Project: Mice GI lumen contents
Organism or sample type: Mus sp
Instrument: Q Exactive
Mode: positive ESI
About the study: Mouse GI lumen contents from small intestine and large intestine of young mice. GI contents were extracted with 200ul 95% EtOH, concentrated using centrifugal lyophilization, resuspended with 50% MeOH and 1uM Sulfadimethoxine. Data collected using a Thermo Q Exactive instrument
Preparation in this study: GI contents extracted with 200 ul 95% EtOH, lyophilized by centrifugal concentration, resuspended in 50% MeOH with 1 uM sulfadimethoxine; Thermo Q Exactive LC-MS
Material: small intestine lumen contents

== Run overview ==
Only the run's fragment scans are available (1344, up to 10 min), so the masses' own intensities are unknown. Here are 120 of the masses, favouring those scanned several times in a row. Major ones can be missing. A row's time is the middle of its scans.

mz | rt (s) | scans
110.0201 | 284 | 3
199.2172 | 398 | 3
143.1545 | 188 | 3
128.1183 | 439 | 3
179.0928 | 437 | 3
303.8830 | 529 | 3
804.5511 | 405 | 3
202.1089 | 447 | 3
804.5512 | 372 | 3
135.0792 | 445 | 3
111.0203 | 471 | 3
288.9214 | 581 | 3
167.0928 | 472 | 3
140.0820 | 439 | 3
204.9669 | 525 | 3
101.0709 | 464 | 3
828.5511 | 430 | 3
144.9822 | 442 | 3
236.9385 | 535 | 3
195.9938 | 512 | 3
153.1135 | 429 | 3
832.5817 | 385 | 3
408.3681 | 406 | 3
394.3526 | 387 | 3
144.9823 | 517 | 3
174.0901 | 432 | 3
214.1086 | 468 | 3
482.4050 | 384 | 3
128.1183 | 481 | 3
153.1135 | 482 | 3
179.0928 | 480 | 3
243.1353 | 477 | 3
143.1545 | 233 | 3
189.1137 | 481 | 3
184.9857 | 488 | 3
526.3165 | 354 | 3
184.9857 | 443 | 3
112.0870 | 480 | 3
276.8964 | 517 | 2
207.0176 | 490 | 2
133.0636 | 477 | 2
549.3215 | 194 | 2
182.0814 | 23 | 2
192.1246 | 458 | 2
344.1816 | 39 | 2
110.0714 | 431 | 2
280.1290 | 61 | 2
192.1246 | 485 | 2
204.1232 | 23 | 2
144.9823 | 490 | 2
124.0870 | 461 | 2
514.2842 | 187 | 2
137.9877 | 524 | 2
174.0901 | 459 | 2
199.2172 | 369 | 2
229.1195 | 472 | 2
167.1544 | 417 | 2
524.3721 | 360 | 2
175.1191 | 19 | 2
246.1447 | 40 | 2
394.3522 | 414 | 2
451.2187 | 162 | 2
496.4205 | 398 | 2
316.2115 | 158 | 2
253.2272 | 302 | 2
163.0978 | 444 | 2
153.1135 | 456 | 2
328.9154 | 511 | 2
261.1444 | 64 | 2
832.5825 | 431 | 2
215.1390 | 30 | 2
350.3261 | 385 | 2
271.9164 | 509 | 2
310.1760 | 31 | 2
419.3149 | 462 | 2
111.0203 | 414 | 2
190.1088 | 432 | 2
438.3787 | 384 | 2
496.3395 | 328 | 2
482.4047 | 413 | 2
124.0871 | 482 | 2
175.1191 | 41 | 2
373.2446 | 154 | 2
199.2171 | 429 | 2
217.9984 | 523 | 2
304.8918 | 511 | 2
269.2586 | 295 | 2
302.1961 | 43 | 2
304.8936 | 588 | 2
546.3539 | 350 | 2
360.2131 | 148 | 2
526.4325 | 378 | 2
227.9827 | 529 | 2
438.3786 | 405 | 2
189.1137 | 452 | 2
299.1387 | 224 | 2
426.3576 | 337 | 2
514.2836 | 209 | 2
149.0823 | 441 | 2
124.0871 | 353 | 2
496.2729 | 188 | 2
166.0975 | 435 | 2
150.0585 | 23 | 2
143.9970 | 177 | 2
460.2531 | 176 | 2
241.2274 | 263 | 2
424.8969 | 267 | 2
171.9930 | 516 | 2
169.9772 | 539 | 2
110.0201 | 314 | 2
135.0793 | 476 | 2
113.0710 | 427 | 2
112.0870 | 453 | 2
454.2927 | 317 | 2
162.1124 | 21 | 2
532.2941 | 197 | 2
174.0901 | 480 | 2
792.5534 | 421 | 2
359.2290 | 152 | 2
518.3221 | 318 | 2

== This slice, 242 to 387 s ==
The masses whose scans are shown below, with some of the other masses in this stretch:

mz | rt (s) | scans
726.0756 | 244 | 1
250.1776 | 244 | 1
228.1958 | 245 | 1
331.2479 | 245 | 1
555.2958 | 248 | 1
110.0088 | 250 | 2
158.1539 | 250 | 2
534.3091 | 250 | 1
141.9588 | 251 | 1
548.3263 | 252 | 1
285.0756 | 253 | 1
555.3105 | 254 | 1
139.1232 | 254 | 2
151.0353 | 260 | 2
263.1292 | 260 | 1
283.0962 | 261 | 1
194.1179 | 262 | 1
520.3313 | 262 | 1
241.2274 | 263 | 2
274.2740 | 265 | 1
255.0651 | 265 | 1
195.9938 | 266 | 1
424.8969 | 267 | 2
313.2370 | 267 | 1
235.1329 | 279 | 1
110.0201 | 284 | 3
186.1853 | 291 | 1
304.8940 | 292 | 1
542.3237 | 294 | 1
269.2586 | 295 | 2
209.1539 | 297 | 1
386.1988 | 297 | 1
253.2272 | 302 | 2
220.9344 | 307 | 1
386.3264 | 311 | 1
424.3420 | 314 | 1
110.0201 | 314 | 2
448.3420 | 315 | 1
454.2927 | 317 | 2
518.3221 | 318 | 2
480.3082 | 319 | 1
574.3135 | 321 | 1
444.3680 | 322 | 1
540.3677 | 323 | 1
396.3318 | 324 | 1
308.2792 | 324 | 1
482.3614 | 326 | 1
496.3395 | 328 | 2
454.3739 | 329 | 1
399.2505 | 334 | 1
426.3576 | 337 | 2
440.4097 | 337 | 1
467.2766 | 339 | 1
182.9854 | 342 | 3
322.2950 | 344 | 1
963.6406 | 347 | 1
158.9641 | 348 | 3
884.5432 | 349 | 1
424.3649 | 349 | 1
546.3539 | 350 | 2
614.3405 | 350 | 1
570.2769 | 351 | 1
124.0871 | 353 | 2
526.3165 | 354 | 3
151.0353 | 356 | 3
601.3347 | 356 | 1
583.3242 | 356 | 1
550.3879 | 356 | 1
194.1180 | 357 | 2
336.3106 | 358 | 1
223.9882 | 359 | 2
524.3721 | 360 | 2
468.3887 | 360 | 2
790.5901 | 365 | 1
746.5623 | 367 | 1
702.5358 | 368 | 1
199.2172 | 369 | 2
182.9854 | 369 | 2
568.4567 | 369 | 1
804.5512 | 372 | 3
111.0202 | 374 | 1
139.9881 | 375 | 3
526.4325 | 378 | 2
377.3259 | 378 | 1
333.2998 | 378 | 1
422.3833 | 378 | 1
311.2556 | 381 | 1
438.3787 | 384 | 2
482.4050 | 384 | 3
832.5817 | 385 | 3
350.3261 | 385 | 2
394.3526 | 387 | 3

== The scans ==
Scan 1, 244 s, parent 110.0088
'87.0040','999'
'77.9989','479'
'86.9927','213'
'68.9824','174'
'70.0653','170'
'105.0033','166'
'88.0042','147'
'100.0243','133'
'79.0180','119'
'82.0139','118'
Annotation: Probably not a sample metabolite as such: magnesium adduct ion, MgC3H4NO2+.

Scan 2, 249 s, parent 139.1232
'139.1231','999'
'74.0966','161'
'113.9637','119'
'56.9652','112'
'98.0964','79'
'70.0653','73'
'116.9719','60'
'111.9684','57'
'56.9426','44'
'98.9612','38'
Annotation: Tentative composition C8H15N2+. This spectrum alone may not be enough to confirm it.

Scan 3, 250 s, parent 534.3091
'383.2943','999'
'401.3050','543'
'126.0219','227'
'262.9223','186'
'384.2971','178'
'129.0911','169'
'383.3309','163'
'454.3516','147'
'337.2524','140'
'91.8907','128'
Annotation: Tentative composition C26H48NO8S+.

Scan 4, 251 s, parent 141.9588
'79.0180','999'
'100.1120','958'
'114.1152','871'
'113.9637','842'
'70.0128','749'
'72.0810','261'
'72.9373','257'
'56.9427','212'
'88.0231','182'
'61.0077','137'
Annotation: Likely inorganic or metal-containing ion. A better scan would help confirm this.

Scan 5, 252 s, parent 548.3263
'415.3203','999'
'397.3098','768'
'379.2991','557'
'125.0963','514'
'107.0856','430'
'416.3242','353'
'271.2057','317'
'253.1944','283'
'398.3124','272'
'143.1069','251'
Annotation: Tentative composition C27H50NO8S+. Class: Steroids and steroid derivatives. A better scan would help confirm this.
Peaks: 107.0856 C8H11+ | 125.0963 C8H13O+ | 143.1069 C8H15O2+ | 253.1944 C19H25+ | 271.2057 C19H27O+

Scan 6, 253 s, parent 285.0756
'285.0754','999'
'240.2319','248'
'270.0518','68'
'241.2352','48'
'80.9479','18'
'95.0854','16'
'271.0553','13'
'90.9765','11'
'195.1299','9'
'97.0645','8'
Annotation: Composition C16H13O5+; not identified further. A better scan would help confirm this.

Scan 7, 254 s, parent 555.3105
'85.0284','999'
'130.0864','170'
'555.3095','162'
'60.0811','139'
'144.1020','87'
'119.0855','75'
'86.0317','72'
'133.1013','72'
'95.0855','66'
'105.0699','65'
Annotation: Tentative composition C28H47N2O7S+.
Peaks: 60.0811 C3H10N+ | 85.0284 C4H5O2+ | 95.0855 C7H11+ | 105.0699 C8H9+ | 119.0855 C9H11+ | 130.0864 C6H12NO2+ | 133.1013 C10H13+ | 144.1020 C7H14NO2+ | 555.3095 precursor

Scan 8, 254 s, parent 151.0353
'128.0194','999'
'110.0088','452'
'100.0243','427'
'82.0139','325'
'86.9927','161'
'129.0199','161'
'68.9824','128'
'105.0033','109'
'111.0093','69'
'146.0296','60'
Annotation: Probably not a sample metabolite as such: magnesium adduct ion, MgC5H7N2O2+.

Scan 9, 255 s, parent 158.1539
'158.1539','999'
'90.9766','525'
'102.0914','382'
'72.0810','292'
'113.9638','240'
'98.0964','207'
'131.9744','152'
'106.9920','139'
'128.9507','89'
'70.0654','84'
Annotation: C9H20NO+; most likely C9H19NO as [M+H]+. No structure assigned.

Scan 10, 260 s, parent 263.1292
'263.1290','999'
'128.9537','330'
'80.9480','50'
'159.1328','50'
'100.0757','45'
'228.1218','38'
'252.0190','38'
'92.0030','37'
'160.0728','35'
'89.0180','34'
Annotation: Likely inorganic or metal-containing ion.

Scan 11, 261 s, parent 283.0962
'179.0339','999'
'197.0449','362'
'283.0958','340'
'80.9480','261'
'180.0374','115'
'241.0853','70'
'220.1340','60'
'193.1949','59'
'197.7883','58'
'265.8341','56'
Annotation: C17H15O4+; most likely C17H14O4 as [M+H]+. No structure assigned.
Peaks: 179.0339 C9H7O4+ (loss of C8H8) | 241.0853 C15H13O3+ (loss of C2H2O) | 283.0958 precursor

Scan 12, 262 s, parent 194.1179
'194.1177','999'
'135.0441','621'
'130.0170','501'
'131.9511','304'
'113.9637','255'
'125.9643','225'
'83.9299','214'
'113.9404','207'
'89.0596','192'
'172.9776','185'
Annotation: Tentative composition C11H16NO2+. A better scan would help confirm this. Some main peaks are unassigned, so the spectrum may be mixed.

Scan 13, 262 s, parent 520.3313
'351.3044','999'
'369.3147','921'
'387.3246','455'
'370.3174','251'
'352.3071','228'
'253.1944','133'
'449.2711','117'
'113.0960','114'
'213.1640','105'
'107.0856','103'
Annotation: C26H50NO7S+; most likely C26H46O7S as [M+NH4]+. No structure assigned.

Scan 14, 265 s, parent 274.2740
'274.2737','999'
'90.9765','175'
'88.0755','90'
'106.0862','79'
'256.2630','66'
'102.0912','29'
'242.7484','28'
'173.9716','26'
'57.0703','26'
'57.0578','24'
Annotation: Composition C16H36NO2+; not identified further. Class: Fatty Acyls.
Peaks: 57.0703 C4H9+ | 256.2630 C16H34NO+ (loss of H2O) | 274.2737 precursor

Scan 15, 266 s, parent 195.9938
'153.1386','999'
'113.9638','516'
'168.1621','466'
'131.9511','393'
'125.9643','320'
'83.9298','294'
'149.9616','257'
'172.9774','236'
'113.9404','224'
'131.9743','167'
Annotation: Likely inorganic or metal-containing ion.

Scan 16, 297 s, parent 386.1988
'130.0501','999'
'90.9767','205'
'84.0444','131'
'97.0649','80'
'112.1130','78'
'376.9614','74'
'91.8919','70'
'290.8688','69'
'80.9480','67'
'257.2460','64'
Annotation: Low-mass fragments fit 130.0501 C5H8NO3+, 97.0649 C6H9O+, 84.0444 C4H6NO+. No formula scored well. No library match.

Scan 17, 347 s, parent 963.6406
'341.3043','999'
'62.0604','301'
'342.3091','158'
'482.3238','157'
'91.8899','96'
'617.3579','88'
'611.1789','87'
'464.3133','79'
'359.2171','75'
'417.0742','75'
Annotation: Tentative composition C46H97N2O14P2+.
Peaks: 62.0604 C2H8NO+ | 341.3043 C21H41O3+ | 359.2171 C17H31N2O6+ | 464.3133 C23H47NO6P+ | 482.3238 C23H49NO7P+ | 617.3579 C28H59O10P2+

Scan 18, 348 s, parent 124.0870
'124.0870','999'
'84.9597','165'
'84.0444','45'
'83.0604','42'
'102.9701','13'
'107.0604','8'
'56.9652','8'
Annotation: Composition C6H10N3+; not identified further. A better scan would help confirm this.

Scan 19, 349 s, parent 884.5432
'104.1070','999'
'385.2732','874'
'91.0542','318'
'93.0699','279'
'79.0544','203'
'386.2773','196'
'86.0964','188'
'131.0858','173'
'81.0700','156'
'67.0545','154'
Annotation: Tentative composition C50H79NO10P+. Class: Glycerophospholipids.
Peaks: 67.0545 C5H7+ | 79.0544 C6H7+ | 81.0700 C6H9+ | 91.0542 C7H7+ | 93.0699 C7H9+ | 131.0858 C10H11+ | 385.2732 C25H37O3+

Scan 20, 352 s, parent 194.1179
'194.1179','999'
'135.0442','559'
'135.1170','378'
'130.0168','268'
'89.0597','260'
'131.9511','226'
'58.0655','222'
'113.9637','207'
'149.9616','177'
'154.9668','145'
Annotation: Tentative composition C11H16NO2+. A better scan would help confirm this.

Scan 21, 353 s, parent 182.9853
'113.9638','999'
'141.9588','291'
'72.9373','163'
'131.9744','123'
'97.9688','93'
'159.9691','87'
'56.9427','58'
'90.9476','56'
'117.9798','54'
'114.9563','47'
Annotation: Likely inorganic or metal-containing ion.

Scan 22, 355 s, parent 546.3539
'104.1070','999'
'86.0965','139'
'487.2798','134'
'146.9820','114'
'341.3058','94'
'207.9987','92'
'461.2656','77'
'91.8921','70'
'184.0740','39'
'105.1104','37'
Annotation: C26H54NNaO7P+; most likely C26H54NO7P as [M+Na]+. No structure assigned. Class: Glycerophospholipids.
Peaks: 86.0965 C5H12N+ | 104.1070 C5H14NO+ | 146.9820 C2H5NaO4P+ | 207.9987 C3H8NNaO6P+ | 341.3058 C21H41O3+ | 461.2656 C21H43NaO7P+ (loss of C5H11N) | 487.2798 C23H45NaO7P+ (loss of C3H9N)

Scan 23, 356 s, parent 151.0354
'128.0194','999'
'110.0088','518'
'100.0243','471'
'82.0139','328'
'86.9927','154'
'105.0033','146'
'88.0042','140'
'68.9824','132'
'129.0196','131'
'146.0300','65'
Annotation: Probably not a sample metabolite as such: magnesium adduct ion, MgC5H7N2O2+.

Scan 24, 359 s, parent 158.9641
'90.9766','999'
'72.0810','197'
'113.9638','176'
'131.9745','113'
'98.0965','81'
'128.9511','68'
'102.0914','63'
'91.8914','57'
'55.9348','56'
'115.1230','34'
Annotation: Likely salt cluster ion. A better scan would help confirm this.

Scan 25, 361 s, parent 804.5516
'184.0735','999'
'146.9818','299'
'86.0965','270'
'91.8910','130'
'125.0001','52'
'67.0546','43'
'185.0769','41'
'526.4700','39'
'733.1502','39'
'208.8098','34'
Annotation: Tentative composition C44H80NNaO8P+. Class: Glycerophospholipids.
Peaks: 67.0546 C5H7+ | 86.0965 C5H12N+ | 146.9818 C2H5NaO4P+

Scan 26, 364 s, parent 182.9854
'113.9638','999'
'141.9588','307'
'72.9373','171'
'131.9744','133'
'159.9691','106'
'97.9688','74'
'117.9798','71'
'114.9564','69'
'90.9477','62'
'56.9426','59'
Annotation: Likely inorganic or metal-containing ion.

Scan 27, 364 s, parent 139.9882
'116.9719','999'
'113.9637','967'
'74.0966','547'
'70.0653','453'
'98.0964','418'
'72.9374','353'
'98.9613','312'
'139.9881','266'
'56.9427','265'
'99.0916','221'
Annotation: Likely inorganic or metal-containing ion. A better scan would help confirm this.

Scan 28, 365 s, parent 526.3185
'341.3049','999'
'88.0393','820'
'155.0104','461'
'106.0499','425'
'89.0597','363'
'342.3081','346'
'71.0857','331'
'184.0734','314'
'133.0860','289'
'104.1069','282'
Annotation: Low-mass fragments fit 133.0860 C6H13O3+, 106.0499 C3H8NO3+, 104.1069 C5H14NO+, 89.0597 C4H9O2+, 88.0393 C3H6NO2+, 71.0857 C5H11+. Possible markers: 133.0860 (polyethylene glycol unit), 104.1069 (choline), 89.0597 (polyethylene glycol unit). No formula scored well. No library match.

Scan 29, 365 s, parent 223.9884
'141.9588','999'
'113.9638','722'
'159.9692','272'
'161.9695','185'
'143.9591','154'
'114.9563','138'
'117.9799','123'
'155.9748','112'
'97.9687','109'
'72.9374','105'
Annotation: Likely inorganic or metal-containing ion.

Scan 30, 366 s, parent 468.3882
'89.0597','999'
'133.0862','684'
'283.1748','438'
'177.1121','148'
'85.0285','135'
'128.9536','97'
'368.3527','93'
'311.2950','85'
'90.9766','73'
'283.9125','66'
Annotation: C24H54NO7+; most likely C24H50O7 as [M+NH4]+. No structure assigned. Class: Organooxygen compounds.
Candidates for C24H50O7 [M+NH4]+, with the chance of each: Hexaethylene glycol monododecyl ether, CCCCCCCCCCCCOCCOCCOCCOCCOCCOCCO: 0.14 | CCCCCCCCCCC(C)OCCOCCOCCOCCOCCOCCO (in silico): 0.10 | CC(C)CC(C)CC(CC(C)C)OCCOCCOCCOCCOCCOCCO: 0.05 | not listed: 0.71
Peaks: 85.0285 C4H5O2+ | 283.1748 C12H27O7+ (loss of C12H27N) | 368.3527 C23H46NO2+

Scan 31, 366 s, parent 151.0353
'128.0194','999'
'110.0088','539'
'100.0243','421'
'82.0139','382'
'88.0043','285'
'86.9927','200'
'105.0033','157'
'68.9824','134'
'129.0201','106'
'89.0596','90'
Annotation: Probably not a sample metabolite as such: magnesium adduct ion, MgC5H7N2O2+.

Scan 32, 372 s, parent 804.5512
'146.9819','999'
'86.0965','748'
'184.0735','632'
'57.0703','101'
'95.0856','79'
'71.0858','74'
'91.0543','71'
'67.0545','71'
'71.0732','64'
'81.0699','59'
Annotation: C44H80NNaO8P+; most likely C44H80NO8P as [M+Na]+. No structure assigned.
Peaks: 57.0703 C4H9+ | 67.0545 C5H7+ | 71.0858 C5H11+ | 81.0699 C6H9+ | 86.0965 C5H12N+ | 91.0543 C7H7+ | 95.0856 C7H11+ | 146.9819 C2H5NaO4P+

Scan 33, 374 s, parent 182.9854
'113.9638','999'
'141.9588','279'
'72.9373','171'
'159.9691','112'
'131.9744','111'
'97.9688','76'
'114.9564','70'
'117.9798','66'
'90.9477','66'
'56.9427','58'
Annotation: Likely inorganic or metal-containing ion.

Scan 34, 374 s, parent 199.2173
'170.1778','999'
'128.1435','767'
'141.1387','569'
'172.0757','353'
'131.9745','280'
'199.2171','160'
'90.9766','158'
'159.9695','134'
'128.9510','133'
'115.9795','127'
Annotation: Low-mass fragments fit 141.1387 C8H17N2+, 128.1435 C8H18N+. Tentative formulas, best first: C12H27N2+, score 0.22. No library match.

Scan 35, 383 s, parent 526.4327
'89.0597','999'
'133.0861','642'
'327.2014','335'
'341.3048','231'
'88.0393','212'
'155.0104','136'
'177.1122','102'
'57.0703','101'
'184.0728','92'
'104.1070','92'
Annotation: Tentative composition C27H60NO8+.
Peaks: 57.0703 C4H9+ | 327.2014 C14H31O8+ (loss of C13H29N)

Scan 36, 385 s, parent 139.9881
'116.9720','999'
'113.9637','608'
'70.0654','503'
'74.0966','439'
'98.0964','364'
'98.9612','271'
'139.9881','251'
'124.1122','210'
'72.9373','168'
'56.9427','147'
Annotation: Likely inorganic or metal-containing ion. A better scan would help confirm this.

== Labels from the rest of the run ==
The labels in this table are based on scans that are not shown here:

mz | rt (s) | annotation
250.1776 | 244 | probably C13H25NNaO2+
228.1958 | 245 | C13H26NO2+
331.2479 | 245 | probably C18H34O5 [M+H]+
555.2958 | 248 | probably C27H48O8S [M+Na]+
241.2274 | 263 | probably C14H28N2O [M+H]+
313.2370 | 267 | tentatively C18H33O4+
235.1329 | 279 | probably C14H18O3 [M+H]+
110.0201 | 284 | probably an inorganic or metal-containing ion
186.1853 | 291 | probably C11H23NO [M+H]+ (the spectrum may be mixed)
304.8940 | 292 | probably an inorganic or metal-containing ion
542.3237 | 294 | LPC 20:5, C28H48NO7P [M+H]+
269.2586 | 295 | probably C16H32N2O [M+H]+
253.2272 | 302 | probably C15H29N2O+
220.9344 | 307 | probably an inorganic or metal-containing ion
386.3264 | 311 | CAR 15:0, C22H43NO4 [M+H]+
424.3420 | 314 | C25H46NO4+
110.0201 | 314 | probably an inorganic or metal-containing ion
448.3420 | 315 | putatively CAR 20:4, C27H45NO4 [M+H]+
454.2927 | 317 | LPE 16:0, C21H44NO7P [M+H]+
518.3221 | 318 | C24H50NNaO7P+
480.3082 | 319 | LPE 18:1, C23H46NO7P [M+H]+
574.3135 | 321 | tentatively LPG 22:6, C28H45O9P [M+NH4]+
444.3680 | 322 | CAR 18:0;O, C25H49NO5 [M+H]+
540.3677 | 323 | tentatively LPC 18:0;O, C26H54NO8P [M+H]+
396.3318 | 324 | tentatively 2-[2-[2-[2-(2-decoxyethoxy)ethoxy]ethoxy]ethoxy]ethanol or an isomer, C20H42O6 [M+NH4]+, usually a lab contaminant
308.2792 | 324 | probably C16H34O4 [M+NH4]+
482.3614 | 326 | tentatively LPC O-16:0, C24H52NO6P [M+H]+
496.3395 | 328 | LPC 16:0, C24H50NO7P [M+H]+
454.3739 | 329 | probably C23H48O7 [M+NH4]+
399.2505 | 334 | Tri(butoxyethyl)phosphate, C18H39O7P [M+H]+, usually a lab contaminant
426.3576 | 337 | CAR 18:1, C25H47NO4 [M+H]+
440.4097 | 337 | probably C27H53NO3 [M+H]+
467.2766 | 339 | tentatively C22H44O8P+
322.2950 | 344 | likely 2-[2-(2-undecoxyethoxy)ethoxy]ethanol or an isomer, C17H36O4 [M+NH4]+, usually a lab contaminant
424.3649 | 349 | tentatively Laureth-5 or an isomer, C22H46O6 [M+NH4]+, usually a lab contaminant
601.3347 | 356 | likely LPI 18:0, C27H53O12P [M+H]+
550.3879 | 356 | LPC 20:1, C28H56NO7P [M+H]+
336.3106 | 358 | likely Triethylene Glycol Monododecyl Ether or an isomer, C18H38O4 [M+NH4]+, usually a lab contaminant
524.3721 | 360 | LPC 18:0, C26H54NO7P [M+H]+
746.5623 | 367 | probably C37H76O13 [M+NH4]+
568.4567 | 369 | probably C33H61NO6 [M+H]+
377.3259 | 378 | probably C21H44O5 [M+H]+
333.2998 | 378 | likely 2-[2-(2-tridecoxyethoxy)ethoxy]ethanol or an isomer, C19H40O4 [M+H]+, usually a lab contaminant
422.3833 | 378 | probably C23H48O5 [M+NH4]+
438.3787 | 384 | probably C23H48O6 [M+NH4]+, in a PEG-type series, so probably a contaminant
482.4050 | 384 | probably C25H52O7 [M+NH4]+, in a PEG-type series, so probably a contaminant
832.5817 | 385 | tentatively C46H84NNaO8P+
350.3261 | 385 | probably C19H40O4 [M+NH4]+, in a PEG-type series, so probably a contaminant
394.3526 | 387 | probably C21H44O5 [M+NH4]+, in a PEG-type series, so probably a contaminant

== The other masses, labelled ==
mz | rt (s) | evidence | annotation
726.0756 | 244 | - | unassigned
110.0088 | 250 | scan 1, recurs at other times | probably a magnesium adduct ion (perhaps background, or a peak's tail)
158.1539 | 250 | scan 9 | probably C9H19NO [M+H]+
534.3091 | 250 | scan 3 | tentatively C26H48NO8S+
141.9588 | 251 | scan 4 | probably an inorganic or metal-containing ion
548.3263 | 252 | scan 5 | tentatively C27H50NO8S+
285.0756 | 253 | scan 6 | probably C16H13O5+
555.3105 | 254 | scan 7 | tentatively C28H47N2O7S+
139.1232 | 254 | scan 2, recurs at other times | tentatively C8H15N2+ (perhaps background, or a peak's tail)
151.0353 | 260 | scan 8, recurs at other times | probably a magnesium adduct ion (perhaps background, or a peak's tail)
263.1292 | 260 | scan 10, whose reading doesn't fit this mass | unassigned
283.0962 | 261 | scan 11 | probably C17H14O4 [M+H]+
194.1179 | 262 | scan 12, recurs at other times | tentatively C11H16NO2+ (the spectrum may be mixed) (perhaps background, or a peak's tail)
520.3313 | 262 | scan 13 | probably C26H46O7S [M+NH4]+
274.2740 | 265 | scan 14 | C16H36NO2+
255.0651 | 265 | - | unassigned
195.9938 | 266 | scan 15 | probably an inorganic or metal-containing ion
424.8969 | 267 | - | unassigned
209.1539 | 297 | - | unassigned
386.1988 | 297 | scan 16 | unassigned
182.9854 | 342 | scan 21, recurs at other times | probably an inorganic or metal-containing ion (perhaps background, or a peak's tail)
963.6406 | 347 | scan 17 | tentatively C46H97N2O14P2+
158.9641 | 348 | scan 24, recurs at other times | probably a salt cluster ion (perhaps background, or a peak's tail)
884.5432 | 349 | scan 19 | tentatively C50H79NO10P+
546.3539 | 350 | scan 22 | probably C26H54NO7P [M+Na]+
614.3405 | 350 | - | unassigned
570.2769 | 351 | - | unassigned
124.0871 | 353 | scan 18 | probably C6H10N3+
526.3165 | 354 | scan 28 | unassigned
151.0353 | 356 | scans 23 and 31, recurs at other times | probably a magnesium adduct ion (perhaps background, or a peak's tail)
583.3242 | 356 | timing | probably [M+H-H2O]+ of the molecule that gives 601.3347 (likely LPI 18:0)
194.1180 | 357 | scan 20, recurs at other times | tentatively C11H16NO2+ (perhaps background, or a peak's tail)
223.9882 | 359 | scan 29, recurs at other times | probably an inorganic or metal-containing ion (perhaps background, or a peak's tail)
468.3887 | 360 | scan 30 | probably C24H50O7 [M+NH4]+, in a PEG-type series, so probably a contaminant
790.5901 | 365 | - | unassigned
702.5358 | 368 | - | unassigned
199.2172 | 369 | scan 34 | unassigned
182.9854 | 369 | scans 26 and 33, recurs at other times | probably an inorganic or metal-containing ion (perhaps background, or a peak's tail)
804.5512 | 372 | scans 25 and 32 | probably C44H80NO8P [M+Na]+
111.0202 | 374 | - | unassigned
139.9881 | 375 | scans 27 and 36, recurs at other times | probably an inorganic or metal-containing ion (perhaps background, or a peak's tail)
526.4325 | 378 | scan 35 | tentatively C27H60NO8+, in a PEG-type series, so probably a contaminant
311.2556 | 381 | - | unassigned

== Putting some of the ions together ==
- At 356 s, 2 masses probably come from one molecule, likely LPI 18:0 (C27H53O12P): 601.3347 [M+H]+ and 583.3242 [M+H-H2O]+.